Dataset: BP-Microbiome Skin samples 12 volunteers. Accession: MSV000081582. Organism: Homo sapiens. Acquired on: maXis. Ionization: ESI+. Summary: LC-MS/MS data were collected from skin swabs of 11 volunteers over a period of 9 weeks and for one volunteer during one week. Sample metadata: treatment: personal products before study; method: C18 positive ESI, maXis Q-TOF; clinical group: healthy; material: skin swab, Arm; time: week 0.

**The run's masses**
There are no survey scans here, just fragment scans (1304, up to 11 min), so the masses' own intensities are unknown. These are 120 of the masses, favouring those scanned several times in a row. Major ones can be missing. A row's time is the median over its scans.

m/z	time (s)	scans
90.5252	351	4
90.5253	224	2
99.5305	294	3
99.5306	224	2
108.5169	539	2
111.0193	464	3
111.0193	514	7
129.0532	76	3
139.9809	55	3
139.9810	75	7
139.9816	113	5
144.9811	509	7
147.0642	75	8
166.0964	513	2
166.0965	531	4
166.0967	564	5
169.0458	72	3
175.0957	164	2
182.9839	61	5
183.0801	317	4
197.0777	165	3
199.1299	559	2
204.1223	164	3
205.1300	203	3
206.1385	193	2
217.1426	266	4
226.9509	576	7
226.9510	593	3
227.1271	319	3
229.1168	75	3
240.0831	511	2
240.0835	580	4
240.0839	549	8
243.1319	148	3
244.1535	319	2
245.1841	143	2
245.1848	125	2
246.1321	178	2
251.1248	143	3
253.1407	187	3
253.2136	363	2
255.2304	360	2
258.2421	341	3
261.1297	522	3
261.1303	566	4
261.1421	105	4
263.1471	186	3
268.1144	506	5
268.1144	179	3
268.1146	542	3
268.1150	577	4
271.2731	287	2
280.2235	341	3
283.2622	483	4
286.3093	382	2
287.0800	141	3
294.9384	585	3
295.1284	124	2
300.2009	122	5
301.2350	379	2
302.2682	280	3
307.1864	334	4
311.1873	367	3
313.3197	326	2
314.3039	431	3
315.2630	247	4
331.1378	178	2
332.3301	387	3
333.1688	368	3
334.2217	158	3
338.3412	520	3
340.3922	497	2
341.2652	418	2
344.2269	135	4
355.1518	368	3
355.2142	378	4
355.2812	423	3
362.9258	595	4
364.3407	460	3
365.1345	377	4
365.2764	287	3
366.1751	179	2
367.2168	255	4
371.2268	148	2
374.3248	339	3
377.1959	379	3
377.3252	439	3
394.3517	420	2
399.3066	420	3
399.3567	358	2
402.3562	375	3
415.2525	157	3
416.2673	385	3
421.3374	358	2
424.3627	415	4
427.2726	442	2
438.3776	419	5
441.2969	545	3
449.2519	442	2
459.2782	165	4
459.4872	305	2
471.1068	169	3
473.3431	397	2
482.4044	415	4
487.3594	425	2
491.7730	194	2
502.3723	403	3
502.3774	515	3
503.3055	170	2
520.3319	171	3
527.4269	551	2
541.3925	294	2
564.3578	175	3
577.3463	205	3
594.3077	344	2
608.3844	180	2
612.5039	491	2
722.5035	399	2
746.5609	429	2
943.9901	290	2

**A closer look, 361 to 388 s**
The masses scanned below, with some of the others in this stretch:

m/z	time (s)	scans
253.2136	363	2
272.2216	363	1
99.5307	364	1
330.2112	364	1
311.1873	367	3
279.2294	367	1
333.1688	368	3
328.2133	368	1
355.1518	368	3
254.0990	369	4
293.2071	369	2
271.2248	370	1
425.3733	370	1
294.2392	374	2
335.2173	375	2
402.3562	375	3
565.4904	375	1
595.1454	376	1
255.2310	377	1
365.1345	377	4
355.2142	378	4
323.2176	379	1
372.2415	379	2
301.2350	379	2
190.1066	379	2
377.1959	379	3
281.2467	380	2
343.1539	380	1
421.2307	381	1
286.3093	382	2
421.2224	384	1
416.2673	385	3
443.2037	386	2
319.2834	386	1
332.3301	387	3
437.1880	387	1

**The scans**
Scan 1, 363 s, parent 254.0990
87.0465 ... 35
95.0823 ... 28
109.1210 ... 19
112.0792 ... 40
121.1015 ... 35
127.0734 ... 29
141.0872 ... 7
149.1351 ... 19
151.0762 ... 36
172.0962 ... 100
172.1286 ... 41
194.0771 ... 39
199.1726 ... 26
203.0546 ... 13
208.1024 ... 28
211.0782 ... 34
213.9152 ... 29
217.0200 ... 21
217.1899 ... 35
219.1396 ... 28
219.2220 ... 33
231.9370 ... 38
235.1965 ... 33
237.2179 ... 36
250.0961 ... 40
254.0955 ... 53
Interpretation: Neutral losses: C2H4O2 to 194.0771.

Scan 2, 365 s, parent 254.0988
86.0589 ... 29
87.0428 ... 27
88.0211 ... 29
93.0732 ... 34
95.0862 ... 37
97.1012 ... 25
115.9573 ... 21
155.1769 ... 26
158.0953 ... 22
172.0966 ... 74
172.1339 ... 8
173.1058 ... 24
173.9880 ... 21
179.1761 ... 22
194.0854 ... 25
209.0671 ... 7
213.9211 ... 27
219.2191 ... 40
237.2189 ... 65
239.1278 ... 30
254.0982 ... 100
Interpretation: Fragments with one fitting formula: 97.1012 C7H13+, 95.0862 C7H11+, 87.0428 C4H7O2+, 86.0589 C4H8NO+.

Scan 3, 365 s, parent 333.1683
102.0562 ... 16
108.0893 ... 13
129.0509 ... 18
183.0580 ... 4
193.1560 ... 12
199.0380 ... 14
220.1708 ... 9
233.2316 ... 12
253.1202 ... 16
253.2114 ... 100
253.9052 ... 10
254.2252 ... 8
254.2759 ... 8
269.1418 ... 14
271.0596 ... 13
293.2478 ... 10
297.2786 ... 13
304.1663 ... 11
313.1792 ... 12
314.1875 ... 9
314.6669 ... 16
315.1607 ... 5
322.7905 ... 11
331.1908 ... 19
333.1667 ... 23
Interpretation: Neutral losses: SO3 to 253.2114. Fragments with one fitting formula: 102.0562 C4H8NO2+.

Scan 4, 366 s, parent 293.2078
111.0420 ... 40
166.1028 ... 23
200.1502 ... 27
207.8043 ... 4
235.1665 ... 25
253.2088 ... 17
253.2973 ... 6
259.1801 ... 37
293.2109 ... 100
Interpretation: Tentative composition C16H30NaO3+. Another ion of the same compound would help confirm this.

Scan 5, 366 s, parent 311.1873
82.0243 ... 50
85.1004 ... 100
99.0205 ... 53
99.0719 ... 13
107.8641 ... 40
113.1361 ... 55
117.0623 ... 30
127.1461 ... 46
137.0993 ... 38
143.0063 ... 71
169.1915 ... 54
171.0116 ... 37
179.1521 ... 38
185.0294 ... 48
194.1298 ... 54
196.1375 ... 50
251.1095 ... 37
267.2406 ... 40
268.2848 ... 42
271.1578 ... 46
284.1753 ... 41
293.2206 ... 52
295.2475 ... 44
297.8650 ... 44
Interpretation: Neutral losses: HCN to 284.1753. Fragments with one fitting formula: 85.1004 C6H13+.

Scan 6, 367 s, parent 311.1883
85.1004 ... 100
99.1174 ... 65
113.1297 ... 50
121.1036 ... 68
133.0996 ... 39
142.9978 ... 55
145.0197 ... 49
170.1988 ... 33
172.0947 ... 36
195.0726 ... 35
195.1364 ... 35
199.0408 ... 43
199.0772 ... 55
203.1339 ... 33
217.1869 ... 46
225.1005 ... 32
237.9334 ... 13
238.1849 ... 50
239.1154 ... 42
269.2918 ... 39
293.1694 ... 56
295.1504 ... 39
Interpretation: Likely C12-ae1s (tentative), CCCCCCCCCCCCOCCOS(=O)(=O)O or a close isomer (C14H30O5S, [M+H]+). Much of the strong signal is not assigned to this ion.

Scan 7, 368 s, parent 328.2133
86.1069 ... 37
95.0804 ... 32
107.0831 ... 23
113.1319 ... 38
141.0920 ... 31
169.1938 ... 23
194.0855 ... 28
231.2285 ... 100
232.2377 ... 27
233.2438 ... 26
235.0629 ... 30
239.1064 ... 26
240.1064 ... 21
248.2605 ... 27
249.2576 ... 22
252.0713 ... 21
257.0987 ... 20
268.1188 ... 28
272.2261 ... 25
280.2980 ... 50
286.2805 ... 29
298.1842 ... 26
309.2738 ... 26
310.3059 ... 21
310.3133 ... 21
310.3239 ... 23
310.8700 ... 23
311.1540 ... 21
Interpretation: Fragments with one fitting formula: 169.1938 C12H25+, 141.0920 C8H13O2+, 113.1319 C8H17+.

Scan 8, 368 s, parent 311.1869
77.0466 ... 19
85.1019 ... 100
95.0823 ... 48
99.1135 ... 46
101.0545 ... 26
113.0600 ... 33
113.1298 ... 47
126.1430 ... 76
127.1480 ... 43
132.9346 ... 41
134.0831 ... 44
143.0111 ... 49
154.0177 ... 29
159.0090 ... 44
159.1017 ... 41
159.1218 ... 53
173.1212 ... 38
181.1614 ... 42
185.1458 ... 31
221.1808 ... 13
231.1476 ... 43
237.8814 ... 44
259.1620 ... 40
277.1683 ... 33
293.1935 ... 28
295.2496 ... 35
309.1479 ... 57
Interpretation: Fragments with one fitting formula: 127.1480 C9H19+, 85.1019 C6H13+.

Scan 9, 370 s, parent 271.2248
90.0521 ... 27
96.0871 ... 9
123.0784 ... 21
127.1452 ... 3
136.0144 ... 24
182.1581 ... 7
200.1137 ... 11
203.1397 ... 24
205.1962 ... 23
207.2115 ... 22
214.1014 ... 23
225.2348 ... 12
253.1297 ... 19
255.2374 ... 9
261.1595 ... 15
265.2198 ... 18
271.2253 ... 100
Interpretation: Tentative composition C16H31O3+. This scan alone may not settle the call.

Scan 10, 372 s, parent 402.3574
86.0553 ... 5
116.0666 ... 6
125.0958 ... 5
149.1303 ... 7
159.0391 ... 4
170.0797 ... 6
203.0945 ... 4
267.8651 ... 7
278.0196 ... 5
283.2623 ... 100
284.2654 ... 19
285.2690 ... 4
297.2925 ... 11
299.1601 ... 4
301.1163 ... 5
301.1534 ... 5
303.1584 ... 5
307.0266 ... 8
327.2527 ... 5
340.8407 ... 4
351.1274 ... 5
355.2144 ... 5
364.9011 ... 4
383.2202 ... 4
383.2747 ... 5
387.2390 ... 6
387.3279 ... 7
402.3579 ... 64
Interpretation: [M]+ of C23H48NO4; a weak lead is 2-hexadecanoyloxyethyl-bis(2-hydroxyethyl)-methylazanium, CCCCCCCCCCCCCCCC(=O)OCC[N+](C)(CCO)CCO or something close to it. This scan alone may not settle the call.
Assigned peaks:
  402.3579 = C23H48NO4+ (precursor)
  283.2623 = C18H35O2+
  125.0958 = C8H13O+

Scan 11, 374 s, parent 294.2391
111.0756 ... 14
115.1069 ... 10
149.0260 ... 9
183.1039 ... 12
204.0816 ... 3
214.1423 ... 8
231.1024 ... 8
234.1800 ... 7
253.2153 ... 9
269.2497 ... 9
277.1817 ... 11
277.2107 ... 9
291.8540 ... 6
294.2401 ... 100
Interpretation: Tentative composition C16H33NNaO2+. Another ion of the same compound would help confirm this.

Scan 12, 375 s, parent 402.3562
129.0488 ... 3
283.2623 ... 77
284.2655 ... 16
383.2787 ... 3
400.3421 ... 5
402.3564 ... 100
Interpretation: [M]+ of C23H48NO4; a weak lead is 2-hexadecanoyloxyethyl-bis(2-hydroxyethyl)-methylazanium, CCCCCCCCCCCCCCCC(=O)OCC[N+](C)(CCO)CCO or something close to it. This scan alone may not settle the call.
Assigned peaks:
  402.3564 = C23H48NO4+ (precursor)
  283.2623 = C18H35O2+

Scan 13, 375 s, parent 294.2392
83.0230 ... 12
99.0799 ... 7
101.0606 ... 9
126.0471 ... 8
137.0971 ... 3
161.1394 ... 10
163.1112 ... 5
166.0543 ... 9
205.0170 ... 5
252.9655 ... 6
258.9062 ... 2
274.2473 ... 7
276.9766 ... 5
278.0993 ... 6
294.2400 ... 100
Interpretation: The ion is C16H33NNaO2+. Another ion of the same compound would help confirm this.

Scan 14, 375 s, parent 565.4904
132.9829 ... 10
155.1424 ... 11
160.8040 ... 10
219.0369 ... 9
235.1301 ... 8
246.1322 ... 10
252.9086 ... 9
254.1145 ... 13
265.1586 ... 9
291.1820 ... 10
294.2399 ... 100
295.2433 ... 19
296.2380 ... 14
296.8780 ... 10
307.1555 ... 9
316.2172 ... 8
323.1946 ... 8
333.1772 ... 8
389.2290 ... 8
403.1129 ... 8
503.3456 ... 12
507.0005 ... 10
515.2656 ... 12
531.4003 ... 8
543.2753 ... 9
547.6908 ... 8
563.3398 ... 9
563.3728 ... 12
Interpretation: Tentative composition C32H66N2NaO4+. Another ion of the same compound would help confirm this.
Assigned peaks:
  155.1424 = C10H19O+

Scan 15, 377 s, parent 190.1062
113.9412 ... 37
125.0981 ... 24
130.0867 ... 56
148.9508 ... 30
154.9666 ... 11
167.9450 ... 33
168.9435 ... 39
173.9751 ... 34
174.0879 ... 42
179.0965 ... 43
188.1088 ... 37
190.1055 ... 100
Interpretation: Tentative composition C8H16NO4+. This scan alone may not settle the call. Much of the strong signal is not assigned to this ion.

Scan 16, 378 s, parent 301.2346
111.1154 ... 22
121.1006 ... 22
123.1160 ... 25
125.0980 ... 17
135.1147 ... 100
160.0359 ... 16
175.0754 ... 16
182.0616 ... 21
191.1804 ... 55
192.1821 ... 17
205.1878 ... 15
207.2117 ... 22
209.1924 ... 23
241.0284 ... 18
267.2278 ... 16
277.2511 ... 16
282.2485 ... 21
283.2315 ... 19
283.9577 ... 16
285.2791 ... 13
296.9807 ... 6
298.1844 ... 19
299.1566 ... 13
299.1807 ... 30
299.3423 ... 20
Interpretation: The ion is C17H33O4+. This scan alone may not settle the call. Much of the strong signal is not assigned to this ion.

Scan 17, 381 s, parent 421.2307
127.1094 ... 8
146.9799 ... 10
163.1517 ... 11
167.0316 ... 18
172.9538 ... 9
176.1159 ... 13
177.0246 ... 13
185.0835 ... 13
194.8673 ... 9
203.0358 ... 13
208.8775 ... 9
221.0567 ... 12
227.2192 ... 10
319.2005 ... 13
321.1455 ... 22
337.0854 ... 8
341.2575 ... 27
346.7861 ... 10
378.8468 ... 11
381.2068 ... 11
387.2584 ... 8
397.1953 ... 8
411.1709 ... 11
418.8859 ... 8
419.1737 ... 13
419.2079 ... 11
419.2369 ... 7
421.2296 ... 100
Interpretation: Tentative composition C18H39NaO7P+. This scan alone may not settle the call.

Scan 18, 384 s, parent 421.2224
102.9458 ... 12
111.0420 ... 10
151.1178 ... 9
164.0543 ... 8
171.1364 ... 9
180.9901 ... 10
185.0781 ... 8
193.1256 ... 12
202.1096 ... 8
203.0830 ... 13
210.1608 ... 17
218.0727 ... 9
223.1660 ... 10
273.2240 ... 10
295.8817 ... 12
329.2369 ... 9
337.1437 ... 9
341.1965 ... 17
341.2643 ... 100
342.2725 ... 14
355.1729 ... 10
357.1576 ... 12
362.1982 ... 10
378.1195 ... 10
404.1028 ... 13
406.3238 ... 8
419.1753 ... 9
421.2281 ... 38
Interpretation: Ion C18H38NaO7S+, likely [M+Na]+ of C18H38O7S; structure open. This scan alone may not settle the call.
Candidates for C18H38O7S [M+Na]+, with the chance of each:
  2-[2-(2-dodecoxyethoxy)ethoxy]ethyl hydrogen sulfate, CCCCCCCCCCCCOCCOCCOCCOS(=O)(=O)O: 38%
  something else: 62%
Assigned peaks:
  341.2643 = C18H38NaO4+ (loss of SO3)
  341.1965 = C15H33O6S+ (loss of C3H5NaO)
  273.2240 = C16H33OS+
  223.1660 = C12H24NaO2+
  193.1256 = C9H21O2S+
  185.0781 = C7H14NaO4+
  171.1364 = C10H19O2+
  111.0420 = C4H8NaO2+
  102.9458 = NaO3S+

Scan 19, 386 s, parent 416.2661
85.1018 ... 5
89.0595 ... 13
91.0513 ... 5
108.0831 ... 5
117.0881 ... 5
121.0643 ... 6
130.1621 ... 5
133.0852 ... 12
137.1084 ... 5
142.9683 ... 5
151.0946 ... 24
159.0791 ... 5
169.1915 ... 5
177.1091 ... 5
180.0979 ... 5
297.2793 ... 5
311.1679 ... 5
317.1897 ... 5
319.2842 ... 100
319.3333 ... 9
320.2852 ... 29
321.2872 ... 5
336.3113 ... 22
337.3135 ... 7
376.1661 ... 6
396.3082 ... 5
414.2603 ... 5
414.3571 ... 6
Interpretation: Elutes with scan 18, and together they fit one molecule, C18H38O7S, as [M+Na]+ there and [M+NH4]+ here. [M+NH4]+ of C18H38O7S; a weak lead is 2-[2-(2-dodecoxyethoxy)ethoxy]ethyl hydrogen sulfate, CCCCCCCCCCCCOCCOCCOCCOS(=O)(=O)O or something close to it.
Assigned peaks:
  319.2842 = C18H39O4+ (loss of H3NO3S)
  159.0791 = C11H11O+
  133.0852 = C6H13O3+
  121.0643 = C8H9O+
  89.0595 = C4H9O2+
  85.1018 = C6H13+

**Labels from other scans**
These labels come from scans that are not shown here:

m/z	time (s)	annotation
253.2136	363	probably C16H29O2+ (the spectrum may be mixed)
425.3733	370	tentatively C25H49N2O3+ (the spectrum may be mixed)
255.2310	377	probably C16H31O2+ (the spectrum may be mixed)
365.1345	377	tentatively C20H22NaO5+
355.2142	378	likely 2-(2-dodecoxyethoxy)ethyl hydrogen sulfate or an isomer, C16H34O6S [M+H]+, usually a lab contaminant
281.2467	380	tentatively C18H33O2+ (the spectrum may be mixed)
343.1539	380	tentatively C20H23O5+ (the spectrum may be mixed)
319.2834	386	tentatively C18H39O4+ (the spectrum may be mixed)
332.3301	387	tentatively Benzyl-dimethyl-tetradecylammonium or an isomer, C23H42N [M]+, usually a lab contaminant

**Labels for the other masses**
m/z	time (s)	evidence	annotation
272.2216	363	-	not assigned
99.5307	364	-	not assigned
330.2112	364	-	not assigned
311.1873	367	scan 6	likely C12-ae1s (tentative) or an isomer, C14H30O5S [M+H]+ (the spectrum may be mixed), usually a lab contaminant
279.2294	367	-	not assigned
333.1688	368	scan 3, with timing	probably [M+Na]+ of the molecule that gives 311.1873 (likely C12-ae1s (tentative) or an isomer), usually a lab contaminant
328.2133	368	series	probably an ethoxylated polymer, one of a series with steps of C2H4O
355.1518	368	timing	probably [M+2Na-H]+ of the molecule that gives 311.1873 (likely C12-ae1s (tentative) or an isomer), usually a lab contaminant
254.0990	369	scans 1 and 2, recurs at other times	not assigned (perhaps background, or a peak's tail)
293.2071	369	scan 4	tentatively C16H30NaO3+
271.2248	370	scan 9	tentatively C16H31O3+
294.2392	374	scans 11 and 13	tentatively C16H33NNaO2+
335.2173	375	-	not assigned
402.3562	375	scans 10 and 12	tentatively 2-hexadecanoyloxyethyl-bis(2-hydroxyethyl)-methylazanium or an isomer, C23H48NO4 [M]+, usually a lab contaminant
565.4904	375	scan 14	tentatively C32H66N2NaO4+
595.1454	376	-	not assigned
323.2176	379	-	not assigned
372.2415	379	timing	probably [M+NH4]+ of the molecule that gives 355.2142 (likely 2-(2-dodecoxyethoxy)ethyl hydrogen sulfate or an isomer), usually a lab contaminant
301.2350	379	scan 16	probably C17H33O4+ (the spectrum may be mixed)
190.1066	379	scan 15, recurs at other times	tentatively C8H16NO4+ (the spectrum may be mixed) (perhaps background, or a peak's tail)
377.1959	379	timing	probably [M+Na]+ of the molecule that gives 355.2142 (likely 2-(2-dodecoxyethoxy)ethyl hydrogen sulfate or an isomer), usually a lab contaminant
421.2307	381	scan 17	tentatively C18H39NaO7P+
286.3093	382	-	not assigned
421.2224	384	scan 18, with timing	probably [M+Na]+ of the molecule that gives 416.2673 (C18H38O7S), usually a lab contaminant
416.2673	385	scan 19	tentatively 2-[2-(2-dodecoxyethoxy)ethoxy]ethyl hydrogen sulfate or an isomer, C18H38O7S [M+NH4]+, usually a lab contaminant
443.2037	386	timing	probably [M+2Na-H]+ of the molecule that gives 416.2673 (C18H38O7S), usually a lab contaminant
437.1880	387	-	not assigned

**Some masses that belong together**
- At 367 s, 3 masses probably come from one molecule, likely C12-ae1s (tentative) or an isomer (C14H30O5S), usually a lab contaminant: 311.1873 [M+H]+, 333.1688 [M+Na]+ and 355.1518 [M+2Na-H]+.
- At 378 s, 3 masses probably come from one molecule, likely 2-(2-dodecoxyethoxy)ethyl hydrogen sulfate or an isomer (C16H34O6S), usually a lab contaminant: 355.2142 [M+H]+, 377.1959 [M+Na]+ and 372.2415 [M+NH4]+.
- At 385 s, 3 masses probably come from one molecule, tentatively 2-[2-(2-dodecoxyethoxy)ethoxy]ethyl hydrogen sulfate or an isomer (C18H38O7S), usually a lab contaminant: 416.2673 [M+NH4]+, 421.2224 [M+Na]+ and 443.2037 [M+2Na-H]+.